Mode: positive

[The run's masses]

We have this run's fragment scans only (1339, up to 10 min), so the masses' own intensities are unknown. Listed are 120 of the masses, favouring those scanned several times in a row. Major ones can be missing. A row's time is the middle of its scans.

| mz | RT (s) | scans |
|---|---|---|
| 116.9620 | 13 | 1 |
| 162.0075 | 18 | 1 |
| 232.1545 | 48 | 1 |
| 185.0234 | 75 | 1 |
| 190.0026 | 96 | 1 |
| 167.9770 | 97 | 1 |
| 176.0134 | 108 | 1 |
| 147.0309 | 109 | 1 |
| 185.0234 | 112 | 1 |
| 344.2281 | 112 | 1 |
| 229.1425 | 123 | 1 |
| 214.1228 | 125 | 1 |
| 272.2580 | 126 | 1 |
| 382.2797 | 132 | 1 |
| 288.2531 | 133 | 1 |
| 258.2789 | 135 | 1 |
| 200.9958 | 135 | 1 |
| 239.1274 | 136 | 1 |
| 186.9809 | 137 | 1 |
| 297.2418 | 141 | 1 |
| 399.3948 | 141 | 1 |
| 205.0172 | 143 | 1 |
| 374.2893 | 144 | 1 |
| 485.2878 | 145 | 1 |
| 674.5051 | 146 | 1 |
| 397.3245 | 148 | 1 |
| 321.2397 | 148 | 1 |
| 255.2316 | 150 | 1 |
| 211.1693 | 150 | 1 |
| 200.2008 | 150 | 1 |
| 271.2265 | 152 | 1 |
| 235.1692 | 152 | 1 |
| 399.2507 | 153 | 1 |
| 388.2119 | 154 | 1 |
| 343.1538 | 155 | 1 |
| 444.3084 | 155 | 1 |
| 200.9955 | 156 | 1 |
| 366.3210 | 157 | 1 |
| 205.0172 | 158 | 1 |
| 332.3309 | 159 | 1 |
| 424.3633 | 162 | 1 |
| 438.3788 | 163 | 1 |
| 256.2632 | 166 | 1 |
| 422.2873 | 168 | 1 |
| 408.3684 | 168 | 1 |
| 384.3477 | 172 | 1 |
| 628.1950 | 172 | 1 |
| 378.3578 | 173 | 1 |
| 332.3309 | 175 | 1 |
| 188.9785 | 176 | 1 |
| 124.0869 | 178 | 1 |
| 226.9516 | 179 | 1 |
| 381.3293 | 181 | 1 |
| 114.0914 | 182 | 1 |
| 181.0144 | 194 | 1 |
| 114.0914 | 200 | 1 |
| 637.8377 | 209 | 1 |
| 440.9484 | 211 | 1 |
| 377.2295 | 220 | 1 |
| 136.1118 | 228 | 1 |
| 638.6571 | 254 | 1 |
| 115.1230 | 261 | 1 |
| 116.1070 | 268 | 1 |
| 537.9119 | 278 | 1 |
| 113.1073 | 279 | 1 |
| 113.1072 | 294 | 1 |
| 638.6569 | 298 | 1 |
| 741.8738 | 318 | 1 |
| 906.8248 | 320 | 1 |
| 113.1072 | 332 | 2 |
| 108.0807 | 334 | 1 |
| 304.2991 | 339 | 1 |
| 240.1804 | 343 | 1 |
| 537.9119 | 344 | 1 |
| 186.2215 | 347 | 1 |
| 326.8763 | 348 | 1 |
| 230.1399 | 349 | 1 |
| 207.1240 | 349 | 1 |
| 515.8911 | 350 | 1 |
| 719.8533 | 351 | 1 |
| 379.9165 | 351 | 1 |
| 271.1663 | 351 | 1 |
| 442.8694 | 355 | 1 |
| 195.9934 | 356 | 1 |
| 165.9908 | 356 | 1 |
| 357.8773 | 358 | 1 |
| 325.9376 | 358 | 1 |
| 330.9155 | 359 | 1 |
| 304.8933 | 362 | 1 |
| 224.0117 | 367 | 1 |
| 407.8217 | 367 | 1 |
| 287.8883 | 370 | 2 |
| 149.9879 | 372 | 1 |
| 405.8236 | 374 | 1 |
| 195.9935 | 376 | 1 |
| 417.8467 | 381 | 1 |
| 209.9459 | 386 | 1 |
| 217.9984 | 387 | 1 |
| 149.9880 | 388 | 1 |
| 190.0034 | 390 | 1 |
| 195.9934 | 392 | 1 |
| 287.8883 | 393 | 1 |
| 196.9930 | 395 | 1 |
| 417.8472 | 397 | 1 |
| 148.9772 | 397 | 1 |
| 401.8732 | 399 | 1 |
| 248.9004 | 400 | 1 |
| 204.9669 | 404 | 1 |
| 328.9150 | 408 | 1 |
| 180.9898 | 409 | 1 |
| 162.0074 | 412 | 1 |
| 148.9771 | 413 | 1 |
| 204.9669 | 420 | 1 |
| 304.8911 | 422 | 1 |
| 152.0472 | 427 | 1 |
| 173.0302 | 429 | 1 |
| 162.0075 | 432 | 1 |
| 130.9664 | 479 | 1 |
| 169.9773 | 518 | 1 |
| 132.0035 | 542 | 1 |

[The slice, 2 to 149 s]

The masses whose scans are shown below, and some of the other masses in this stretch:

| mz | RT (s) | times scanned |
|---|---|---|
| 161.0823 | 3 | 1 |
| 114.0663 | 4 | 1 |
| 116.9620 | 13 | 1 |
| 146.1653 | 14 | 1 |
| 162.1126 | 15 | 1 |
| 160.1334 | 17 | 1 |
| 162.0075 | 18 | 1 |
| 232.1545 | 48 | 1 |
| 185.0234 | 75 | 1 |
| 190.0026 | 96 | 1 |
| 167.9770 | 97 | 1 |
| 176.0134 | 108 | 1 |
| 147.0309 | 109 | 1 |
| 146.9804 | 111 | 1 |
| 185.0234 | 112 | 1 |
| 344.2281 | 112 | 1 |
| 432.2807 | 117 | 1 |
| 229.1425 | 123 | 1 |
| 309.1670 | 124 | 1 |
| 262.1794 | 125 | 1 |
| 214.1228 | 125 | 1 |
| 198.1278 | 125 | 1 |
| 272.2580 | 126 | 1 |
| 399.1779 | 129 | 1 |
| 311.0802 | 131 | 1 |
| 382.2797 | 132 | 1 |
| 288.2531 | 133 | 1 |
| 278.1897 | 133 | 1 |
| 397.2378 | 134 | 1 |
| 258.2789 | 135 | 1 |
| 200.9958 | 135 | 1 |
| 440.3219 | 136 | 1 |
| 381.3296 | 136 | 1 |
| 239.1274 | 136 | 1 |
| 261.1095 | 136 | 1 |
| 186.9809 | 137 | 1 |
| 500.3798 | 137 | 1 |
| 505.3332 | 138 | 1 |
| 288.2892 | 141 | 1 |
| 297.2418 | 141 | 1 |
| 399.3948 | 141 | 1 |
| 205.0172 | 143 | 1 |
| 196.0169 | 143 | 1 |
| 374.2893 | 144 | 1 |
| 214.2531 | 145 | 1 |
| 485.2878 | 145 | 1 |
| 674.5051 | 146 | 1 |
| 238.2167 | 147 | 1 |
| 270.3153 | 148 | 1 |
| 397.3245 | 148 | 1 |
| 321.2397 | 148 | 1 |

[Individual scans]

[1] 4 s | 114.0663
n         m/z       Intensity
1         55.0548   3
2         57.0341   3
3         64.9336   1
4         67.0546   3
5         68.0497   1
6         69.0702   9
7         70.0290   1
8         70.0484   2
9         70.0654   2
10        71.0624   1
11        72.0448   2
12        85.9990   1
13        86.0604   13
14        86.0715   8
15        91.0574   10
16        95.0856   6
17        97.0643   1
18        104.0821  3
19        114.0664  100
Ion C4H8N3O+, likely [M+H]+ of C4H7N3O; structure open.

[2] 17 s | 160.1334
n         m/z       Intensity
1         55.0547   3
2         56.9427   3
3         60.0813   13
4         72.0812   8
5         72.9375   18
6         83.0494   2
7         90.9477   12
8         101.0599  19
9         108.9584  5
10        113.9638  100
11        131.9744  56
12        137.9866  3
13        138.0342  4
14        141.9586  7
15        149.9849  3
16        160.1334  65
Ion formula probably C8H18NO2+. Some main peaks are unassigned, so the spectrum may be mixed.

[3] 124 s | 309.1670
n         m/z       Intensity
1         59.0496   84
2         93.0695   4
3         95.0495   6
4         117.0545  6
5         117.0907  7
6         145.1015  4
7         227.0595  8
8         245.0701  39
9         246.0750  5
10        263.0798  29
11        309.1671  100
Ion formula probably C15H26NaO5+. The call may need more than this one scan.
Fragment ions:
- 309.1671: precursor
- 145.1015: C11H13+
- 117.0907: C6H13O2+
- 117.0545: C5H9O3+
- 95.0495: C6H7O+
- 93.0695: C7H9+
- 59.0496: C3H7O+

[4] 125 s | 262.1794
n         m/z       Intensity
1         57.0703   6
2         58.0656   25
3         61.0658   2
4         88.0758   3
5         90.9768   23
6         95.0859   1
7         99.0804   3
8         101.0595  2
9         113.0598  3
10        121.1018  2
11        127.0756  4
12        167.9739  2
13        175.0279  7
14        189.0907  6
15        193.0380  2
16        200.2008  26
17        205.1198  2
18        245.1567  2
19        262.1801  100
Composition C16H24NO2+; not identified further. A better scan would help confirm this.

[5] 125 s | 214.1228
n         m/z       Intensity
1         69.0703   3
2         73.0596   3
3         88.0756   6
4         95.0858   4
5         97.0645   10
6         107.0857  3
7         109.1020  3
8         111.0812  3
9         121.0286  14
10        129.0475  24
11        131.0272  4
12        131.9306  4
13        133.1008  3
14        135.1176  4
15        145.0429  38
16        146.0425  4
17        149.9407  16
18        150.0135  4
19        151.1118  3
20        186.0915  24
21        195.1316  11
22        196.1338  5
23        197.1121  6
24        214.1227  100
Ion formula probably C14H16NO+. The call may need more than this one scan.

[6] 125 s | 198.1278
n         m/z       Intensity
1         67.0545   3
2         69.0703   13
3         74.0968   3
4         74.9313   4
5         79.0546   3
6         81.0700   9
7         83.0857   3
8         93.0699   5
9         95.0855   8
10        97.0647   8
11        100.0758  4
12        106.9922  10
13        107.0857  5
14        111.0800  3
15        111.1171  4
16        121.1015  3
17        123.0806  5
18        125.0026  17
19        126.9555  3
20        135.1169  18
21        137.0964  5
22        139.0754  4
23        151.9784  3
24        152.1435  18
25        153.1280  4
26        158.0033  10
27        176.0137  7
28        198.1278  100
Ion formula probably C14H16N+. The call may need more than this one scan.

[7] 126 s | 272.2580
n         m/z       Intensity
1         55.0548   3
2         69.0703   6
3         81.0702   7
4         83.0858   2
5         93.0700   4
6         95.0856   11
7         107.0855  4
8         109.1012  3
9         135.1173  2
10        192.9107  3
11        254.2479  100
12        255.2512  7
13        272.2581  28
Ion C16H34NO2+, likely [M+H]+ of C16H33NO2; structure open.
Fragment ions:
- 272.2581: precursor
- 254.2479: C16H32NO+ loss of H2O
- 95.0856: C7H11+
- 93.0700: C7H9+
- 81.0702: C6H9+
- 69.0703: C5H9+

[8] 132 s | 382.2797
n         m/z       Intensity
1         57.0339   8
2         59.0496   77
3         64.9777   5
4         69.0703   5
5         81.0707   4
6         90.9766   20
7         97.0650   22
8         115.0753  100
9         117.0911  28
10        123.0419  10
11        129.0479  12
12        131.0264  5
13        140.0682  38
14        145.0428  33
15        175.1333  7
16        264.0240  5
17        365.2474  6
Ion C18H40NO7+, likely [M+NH4]+ of C18H36O7; structure open. Likely class: Organooxygen compounds.
Fragment ions:
- 175.1333: C9H19O3+
- 117.0911: C6H13O2+
- 115.0753: C6H11O2+
- 97.0650: C6H9O+
- 81.0707: C6H9+
- 69.0703: C5H9+
- 59.0496: C3H7O+
- 57.0339: C3H5O+

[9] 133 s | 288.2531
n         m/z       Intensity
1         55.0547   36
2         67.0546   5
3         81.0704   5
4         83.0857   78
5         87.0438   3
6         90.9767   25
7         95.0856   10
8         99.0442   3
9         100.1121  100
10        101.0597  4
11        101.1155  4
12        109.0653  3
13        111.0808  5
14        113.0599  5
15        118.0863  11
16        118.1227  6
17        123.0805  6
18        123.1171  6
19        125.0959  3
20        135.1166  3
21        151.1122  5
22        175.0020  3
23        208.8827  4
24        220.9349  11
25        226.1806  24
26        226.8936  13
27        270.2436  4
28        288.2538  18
Ion C16H34NO3+, likely [M+H]+ of C16H33NO3; structure open.
Fragment ions:
- 288.2538: precursor
- 226.1806: C13H24NO2+
- 151.1122: C10H15O+
- 123.1171: C9H15+
- 123.0805: C8H11O+
- 118.1227: C6H16NO+
- 118.0863: C5H12NO2+
- 113.0599: C6H9O2+
- 111.0808: C7H11O+
- 100.1121: C6H14N+
- 95.0856: C7H11+
- 83.0857: C6H11+
- 81.0704: C6H9+
- 67.0546: C5H7+
- 55.0547: C4H7+

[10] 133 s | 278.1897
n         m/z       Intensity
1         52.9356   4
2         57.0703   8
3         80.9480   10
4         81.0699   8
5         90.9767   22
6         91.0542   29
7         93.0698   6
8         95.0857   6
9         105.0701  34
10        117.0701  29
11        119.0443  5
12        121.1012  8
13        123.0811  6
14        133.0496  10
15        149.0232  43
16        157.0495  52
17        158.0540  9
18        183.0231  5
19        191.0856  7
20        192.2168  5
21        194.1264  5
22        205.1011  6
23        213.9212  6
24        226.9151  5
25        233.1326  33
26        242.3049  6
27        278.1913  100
Composition C20H24N+; not identified further.
Fragment ions:
- 278.1913: precursor
- 233.1326: C18H17+ loss of C2H7N
- 205.1011: C16H13+ loss of C4H11N
- 191.0856: C15H11+ loss of C5H13N
- 121.1012: C9H13+
- 117.0701: C9H9+
- 105.0701: C8H9+
- 95.0857: C7H11+
- 93.0698: C7H9+
- 91.0542: C7H7+
- 81.0699: C6H9+
- 57.0703: C4H9+

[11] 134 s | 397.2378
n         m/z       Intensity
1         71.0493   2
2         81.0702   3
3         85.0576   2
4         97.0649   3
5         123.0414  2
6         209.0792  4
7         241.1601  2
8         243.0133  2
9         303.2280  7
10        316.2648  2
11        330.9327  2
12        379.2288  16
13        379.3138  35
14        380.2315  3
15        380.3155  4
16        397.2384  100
Losses from the precursor: H2O to 379.2288. No confident formula. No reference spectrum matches.

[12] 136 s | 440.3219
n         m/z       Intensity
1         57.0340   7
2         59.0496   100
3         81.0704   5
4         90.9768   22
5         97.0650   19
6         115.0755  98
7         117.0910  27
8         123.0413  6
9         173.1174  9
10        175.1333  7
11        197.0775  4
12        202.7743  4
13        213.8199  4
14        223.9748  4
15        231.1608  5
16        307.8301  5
Ion C21H46NO8+, likely [M+NH4]+ of C21H42O8; structure open. Likely class: Organooxygen compounds.
Fragment ions:
- 175.1333: C9H19O3+
- 173.1174: C9H17O3+
- 117.0910: C6H13O2+
- 115.0755: C6H11O2+
- 97.0650: C6H9O+
- 81.0704: C6H9+
- 59.0496: C3H7O+
- 57.0340: C3H5O+
Possible structures for C21H42O8 [M+NH4]+ (probability):
- CC(O)COC(C)COC(C)COC(C)COC(C)COC(C)COCC1CO1 (in silico) (10%)
- CC(=O)COC(C)COC(C)COC(C)COC(C)COC(C)COC(C)CO (in silico) (3%)
- other (87%)

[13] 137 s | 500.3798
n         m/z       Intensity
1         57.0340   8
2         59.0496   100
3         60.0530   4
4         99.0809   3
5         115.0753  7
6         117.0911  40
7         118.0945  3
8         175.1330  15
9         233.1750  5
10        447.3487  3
PPG (8), CC(O)COC(C)COC(C)COC(C)COC(C)COC(C)COC(C)COC(C)CO or a close isomer (C24H50O9, [M+NH4]+). Likely class: Organooxygen compounds.
Fragment ions:
- 233.1750: C12H25O4+
- 175.1330: C9H19O3+
- 117.0911: C6H13O2+
- 115.0753: C6H11O2+
- 59.0496: C3H7O+
- 57.0340: C3H5O+
Possible structures for C24H50O9 [M+NH4]+ (probability):
- PPG (8), CC(O)COC(C)COC(C)COC(C)COC(C)COC(C)COC(C)COC(C)CO (36%)
- CC(O)COC(C)COC(C)COC(C)COCC(C)OCC(C)OCC(C)OCC(C)O (6%)
- other (58%)

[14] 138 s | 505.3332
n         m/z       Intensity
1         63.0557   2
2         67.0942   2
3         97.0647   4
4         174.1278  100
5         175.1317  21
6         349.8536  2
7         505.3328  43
Appears at about the same time as scan 13, and together they fit one molecule, C24H50O9, as [M+NH4]+ there and [M+Na]+ here. That would make the ion C24H50NaO9+.

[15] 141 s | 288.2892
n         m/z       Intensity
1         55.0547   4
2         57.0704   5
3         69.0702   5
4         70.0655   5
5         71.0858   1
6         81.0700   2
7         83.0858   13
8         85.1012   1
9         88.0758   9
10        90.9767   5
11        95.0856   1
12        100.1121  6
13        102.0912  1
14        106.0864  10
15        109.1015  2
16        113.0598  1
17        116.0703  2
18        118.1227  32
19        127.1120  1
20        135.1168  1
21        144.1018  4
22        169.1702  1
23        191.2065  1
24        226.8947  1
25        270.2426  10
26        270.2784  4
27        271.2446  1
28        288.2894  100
Composition C17H38NO2+; not identified further.
Fragment ions:
- 288.2894: precursor
- 270.2784: C17H36NO+ loss of H2O
- 109.1015: C8H13+
- 83.0858: C6H11+
- 81.0700: C6H9+
- 71.0858: C5H11+
- 69.0702: C5H9+
- 57.0704: C4H9+
- 55.0547: C4H7+

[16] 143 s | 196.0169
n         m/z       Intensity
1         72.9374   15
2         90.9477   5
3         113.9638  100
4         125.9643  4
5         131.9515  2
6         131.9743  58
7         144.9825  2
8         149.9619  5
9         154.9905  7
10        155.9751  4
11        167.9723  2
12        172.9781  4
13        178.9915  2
Likely inorganic or metal-containing ion.

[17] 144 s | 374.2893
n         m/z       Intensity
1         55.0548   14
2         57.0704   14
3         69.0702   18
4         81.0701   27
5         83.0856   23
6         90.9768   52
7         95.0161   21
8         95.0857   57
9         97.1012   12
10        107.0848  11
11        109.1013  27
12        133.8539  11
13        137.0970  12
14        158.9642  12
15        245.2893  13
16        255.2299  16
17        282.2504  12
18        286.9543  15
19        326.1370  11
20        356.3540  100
No confident formula. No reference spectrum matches.

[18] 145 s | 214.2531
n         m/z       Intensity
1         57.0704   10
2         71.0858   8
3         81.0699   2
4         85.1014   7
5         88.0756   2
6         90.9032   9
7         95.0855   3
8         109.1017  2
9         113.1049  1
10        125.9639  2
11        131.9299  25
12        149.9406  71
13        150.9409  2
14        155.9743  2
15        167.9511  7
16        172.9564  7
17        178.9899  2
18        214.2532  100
Ion formula probably C14H32N+.

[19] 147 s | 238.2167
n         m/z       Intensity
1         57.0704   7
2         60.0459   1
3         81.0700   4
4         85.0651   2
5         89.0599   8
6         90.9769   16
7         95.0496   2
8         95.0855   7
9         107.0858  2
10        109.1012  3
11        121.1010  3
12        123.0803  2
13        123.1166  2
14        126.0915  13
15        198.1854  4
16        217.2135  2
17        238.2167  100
Composition C15H28NO+; not identified further.
Fragment ions:
- 238.2167: precursor
- 198.1854: C12H24NO+ loss of C3H4
- 126.0915: C7H12NO+
- 123.1166: C9H15+
- 123.0803: C8H11O+
- 121.1010: C9H13+
- 109.1012: C8H13+
- 107.0858: C8H11+
- 95.0855: C7H11+
- 95.0496: C6H7O+
- 85.0651: C5H9O+
- 81.0700: C6H9+
- 57.0704: C4H9+

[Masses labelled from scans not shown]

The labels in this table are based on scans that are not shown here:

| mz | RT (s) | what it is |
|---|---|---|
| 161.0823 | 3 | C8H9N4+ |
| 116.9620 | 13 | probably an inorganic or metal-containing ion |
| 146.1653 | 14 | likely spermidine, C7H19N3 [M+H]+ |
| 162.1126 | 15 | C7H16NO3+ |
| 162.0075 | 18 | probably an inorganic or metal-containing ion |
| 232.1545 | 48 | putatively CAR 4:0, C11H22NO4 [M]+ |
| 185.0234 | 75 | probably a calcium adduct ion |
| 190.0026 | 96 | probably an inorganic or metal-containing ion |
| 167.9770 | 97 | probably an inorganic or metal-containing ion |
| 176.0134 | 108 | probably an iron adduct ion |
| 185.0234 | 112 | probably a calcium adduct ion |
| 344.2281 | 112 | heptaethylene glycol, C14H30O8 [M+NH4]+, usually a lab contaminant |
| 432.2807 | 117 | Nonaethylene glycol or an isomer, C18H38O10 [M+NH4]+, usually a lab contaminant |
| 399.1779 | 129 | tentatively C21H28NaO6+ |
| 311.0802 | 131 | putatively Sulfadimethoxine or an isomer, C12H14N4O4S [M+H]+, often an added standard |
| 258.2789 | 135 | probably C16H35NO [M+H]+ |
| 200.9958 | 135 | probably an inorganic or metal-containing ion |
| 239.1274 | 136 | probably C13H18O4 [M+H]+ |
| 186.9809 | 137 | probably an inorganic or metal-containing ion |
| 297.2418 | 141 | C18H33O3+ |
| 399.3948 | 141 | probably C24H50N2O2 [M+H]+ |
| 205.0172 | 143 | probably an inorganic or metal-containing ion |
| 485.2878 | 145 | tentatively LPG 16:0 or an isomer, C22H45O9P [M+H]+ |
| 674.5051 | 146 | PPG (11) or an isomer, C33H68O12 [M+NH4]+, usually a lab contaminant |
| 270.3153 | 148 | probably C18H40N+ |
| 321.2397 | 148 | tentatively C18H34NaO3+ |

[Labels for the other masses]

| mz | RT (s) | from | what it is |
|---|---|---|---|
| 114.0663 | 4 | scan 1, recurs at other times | probably C4H7N3O [M+H]+ (perhaps background, or a peak's tail) |
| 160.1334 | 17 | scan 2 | tentatively C8H18NO2+ (the spectrum may be mixed) |
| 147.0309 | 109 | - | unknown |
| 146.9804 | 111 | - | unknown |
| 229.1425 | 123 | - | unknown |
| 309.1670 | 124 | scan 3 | tentatively C15H26NaO5+ |
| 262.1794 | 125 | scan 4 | probably C16H24NO2+ |
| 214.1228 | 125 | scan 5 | tentatively C14H16NO+ |
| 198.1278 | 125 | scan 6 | tentatively C14H16N+ |
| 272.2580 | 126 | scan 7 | probably C16H33NO2 [M+H]+ |
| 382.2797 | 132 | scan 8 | probably C18H36O7 [M+NH4]+ |
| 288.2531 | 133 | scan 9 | probably C16H33NO3 [M+H]+ |
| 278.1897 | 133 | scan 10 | C20H24N+ |
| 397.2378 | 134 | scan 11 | unknown |
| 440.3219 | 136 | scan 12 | probably C21H42O8 [M+NH4]+ |
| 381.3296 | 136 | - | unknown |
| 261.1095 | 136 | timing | probably [M+Na]+ of the molecule that gives 239.1274 (C13H18O4) |
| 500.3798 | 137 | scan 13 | PPG (8) or an isomer, C24H50O9 [M+NH4]+, usually a lab contaminant |
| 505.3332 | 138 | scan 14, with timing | probably [M+Na]+ of the molecule that gives 500.3798 (PPG (8) or an isomer), usually a lab contaminant |
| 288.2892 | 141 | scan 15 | C17H38NO2+ |
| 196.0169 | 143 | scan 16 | probably an inorganic or metal-containing ion |
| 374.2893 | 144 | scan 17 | unknown |
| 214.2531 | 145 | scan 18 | tentatively C14H32N+ |
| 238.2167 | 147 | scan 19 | C15H28NO+ |
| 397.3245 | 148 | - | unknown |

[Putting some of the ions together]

- At 136 s, 2 masses probably come from one molecule, C13H18O4: 239.1274 [M+H]+ and 261.1095 [M+Na]+.
- At 137 s, 2 masses probably come from one molecule, PPG (8) or an isomer (C24H50O9), usually a lab contaminant: 500.3798 [M+NH4]+ and 505.3332 [M+Na]+.